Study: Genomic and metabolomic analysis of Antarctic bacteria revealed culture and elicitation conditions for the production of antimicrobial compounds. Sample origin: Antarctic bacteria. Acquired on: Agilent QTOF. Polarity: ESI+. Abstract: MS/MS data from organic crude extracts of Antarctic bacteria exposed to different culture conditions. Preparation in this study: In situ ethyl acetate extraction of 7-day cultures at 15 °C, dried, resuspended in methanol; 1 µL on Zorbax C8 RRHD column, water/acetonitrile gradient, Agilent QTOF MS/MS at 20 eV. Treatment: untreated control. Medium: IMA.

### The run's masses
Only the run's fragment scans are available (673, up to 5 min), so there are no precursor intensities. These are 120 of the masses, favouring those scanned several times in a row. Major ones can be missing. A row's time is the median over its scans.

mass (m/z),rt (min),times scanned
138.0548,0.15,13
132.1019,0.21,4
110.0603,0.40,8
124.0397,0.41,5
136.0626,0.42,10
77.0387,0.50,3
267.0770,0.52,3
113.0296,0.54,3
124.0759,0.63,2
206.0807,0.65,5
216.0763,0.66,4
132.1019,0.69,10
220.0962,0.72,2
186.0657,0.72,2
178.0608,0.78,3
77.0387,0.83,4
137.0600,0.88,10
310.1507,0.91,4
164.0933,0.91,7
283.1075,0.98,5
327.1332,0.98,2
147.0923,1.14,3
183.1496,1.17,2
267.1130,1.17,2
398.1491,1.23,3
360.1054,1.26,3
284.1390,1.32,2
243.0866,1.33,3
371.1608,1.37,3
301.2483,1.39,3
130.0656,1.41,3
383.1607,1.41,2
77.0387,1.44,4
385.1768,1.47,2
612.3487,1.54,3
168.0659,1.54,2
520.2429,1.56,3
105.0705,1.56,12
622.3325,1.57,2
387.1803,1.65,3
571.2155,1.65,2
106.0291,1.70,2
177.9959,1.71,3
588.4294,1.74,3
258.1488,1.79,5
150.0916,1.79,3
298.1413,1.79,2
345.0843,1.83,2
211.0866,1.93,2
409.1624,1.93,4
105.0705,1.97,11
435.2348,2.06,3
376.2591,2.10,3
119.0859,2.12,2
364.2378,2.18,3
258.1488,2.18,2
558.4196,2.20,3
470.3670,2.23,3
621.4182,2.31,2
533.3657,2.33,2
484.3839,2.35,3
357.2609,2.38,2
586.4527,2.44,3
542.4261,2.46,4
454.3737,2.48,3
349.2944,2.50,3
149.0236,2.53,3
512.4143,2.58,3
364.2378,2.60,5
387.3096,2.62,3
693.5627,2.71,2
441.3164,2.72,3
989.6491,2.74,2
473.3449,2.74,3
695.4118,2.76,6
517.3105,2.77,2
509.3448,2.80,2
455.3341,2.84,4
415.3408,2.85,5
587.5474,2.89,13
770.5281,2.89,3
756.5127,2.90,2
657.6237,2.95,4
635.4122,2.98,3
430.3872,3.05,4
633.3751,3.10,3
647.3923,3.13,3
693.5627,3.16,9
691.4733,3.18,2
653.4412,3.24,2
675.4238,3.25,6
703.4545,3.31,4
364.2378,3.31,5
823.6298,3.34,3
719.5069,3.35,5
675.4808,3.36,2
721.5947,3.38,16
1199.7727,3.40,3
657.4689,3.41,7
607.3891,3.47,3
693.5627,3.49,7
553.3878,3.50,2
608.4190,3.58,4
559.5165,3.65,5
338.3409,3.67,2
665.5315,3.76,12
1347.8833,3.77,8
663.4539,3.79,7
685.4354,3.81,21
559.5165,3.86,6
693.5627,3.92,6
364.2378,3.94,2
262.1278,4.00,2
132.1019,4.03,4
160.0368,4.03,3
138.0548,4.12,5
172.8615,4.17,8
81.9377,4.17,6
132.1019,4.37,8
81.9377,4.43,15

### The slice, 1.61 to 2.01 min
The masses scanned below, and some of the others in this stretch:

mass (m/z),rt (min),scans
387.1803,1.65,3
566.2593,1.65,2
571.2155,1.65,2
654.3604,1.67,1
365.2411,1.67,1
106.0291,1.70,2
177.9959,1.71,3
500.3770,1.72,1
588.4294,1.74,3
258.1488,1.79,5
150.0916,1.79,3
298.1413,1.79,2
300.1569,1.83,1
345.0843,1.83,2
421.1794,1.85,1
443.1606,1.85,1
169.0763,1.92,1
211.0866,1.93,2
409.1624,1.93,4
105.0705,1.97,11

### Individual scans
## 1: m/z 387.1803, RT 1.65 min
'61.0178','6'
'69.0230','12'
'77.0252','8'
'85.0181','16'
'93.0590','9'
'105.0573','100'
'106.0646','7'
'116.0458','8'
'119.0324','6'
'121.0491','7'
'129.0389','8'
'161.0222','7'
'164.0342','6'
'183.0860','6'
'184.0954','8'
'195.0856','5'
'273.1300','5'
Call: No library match. Candidate ion formulas, none certain: C20H24FN4O3+, score 0.09.

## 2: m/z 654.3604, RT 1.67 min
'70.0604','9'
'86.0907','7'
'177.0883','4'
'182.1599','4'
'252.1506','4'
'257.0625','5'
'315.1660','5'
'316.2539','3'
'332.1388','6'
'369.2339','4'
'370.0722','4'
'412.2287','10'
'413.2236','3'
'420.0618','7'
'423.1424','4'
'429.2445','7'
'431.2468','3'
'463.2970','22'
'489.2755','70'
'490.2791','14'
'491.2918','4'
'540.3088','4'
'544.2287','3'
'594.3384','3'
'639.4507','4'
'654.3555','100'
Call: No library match. Candidate ion formulas, none certain: C37H52NO9+, score 0.20.

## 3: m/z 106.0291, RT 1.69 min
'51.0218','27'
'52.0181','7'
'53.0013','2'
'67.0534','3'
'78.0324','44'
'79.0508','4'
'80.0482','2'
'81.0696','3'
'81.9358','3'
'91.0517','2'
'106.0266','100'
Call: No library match. Candidate ion formulas, none certain: C6H4NO+, score 0.87. Fragments with one fitting formula: 52.0181 C3H2N+.

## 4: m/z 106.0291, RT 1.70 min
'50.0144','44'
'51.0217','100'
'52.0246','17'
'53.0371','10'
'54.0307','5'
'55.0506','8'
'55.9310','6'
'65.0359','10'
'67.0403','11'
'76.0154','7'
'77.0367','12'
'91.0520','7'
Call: Ion formula probably C6H4NO+. A better scan would help confirm this. (p = 0.69)

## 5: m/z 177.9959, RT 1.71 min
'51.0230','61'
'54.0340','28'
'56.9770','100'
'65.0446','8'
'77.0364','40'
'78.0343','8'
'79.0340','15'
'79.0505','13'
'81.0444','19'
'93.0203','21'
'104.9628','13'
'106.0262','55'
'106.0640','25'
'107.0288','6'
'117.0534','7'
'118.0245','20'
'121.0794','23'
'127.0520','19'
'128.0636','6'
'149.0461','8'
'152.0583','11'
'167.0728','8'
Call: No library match. Formula: undetermined. Fragments with one fitting formula: 51.0230 C4H3+.

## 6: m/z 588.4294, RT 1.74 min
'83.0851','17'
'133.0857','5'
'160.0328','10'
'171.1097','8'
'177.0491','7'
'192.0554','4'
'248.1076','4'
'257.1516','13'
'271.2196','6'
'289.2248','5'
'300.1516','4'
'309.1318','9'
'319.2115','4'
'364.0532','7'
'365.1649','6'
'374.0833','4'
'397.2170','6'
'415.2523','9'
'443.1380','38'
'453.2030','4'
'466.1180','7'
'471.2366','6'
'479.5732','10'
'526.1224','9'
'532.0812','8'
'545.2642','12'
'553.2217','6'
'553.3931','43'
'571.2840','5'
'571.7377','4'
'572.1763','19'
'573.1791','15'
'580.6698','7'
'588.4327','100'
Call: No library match. Formula: undetermined. Precursor loses H2O + NH3 to 553.3931. Fragments with one fitting formula: 83.0851 C6H11+.

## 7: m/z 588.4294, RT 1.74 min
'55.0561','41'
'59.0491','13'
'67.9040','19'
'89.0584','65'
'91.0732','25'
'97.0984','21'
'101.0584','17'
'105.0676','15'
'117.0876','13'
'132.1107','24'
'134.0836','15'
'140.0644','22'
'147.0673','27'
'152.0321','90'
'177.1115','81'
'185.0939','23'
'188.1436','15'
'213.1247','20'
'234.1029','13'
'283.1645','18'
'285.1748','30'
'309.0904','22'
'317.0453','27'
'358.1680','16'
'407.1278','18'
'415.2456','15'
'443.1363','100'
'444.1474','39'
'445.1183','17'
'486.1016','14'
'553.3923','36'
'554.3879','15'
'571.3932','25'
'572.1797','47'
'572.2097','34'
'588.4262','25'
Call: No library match. Formula: undetermined. Precursor loses H2O + NH3 to 553.3923. Fragments with one fitting formula: 89.0584 C4H9O2+, 59.0491 C3H7O+.

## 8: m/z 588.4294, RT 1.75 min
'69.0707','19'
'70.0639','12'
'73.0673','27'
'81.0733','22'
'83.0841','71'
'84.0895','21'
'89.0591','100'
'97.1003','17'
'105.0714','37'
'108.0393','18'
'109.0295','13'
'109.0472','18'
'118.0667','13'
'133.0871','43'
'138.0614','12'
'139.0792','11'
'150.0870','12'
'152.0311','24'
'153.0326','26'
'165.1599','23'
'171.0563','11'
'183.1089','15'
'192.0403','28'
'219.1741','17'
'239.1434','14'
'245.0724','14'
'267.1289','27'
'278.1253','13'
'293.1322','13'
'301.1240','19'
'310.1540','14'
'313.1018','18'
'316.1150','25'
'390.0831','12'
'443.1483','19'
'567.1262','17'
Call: Ion formula probably C28H62NO11+. (p = 0.58)

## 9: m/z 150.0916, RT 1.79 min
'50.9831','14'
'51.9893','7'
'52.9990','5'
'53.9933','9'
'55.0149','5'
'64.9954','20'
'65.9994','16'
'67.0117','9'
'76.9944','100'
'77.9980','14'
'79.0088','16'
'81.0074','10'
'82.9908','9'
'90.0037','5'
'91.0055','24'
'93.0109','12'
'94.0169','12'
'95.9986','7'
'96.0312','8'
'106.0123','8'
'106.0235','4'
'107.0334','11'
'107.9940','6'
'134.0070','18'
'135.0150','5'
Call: Ion formula C9H12NO+; adduct and structure open. A better scan would help confirm this. Some main peaks are unassigned, so the spectrum may be mixed.

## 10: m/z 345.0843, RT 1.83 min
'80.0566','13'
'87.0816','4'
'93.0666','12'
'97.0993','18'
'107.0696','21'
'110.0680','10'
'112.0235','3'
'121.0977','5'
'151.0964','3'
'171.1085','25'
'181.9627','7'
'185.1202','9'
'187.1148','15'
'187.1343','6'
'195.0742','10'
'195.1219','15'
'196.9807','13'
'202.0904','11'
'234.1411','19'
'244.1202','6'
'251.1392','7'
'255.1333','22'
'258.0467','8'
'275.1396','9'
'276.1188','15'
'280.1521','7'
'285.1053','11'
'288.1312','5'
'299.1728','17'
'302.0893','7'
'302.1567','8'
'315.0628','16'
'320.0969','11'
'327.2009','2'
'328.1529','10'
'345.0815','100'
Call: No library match. Formula: undetermined. Fragments with one fitting formula: 107.0696 C4H11O3+, 97.0993 C7H13+, 87.0816 C5H11O+.

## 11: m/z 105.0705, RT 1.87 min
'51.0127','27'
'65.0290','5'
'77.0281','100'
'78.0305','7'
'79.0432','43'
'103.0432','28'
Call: Ion formula probably C8H9+. A better scan would help confirm this. Some main peaks are unassigned, so the spectrum may be mixed.

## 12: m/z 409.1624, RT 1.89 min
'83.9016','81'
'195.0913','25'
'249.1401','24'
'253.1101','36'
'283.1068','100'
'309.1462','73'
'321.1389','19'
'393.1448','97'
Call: Ion formula probably C22H26NaO6+. A better scan would help confirm this.

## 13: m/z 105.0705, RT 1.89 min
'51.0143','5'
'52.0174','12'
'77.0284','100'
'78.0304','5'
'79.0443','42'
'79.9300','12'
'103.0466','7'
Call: Ion formula probably C8H9+. A better scan would help confirm this.

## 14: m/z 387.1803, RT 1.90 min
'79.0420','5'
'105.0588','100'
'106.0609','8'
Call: Ion formula probably C22H27O6+. A better scan would help confirm this. Some main peaks are unassigned, so the spectrum may be mixed.

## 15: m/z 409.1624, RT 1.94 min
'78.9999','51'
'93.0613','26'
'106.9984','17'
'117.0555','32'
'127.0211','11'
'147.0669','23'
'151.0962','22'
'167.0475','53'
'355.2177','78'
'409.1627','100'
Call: Ion formula probably C22H26NaO6+. A better scan would help confirm this.

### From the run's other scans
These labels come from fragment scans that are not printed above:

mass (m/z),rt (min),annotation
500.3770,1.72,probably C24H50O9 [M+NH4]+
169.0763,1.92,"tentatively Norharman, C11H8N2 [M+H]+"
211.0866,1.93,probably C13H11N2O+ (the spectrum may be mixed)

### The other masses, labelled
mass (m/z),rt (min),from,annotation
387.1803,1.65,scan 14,tentatively C22H27O6+ (the spectrum may be mixed)
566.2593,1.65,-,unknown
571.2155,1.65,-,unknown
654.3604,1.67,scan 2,unknown
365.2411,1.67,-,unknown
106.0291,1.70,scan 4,tentatively C6H4NO+
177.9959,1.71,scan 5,unknown
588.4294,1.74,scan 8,tentatively C28H62NO11+
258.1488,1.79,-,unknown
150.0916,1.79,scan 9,probably C9H12NO+ (the spectrum may be mixed)
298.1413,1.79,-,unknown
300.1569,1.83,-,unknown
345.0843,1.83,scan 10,unknown
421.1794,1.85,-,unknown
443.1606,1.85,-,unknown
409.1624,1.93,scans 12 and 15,tentatively C22H26NaO6+
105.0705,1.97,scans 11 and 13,tentatively C8H9+ (the spectrum may be mixed)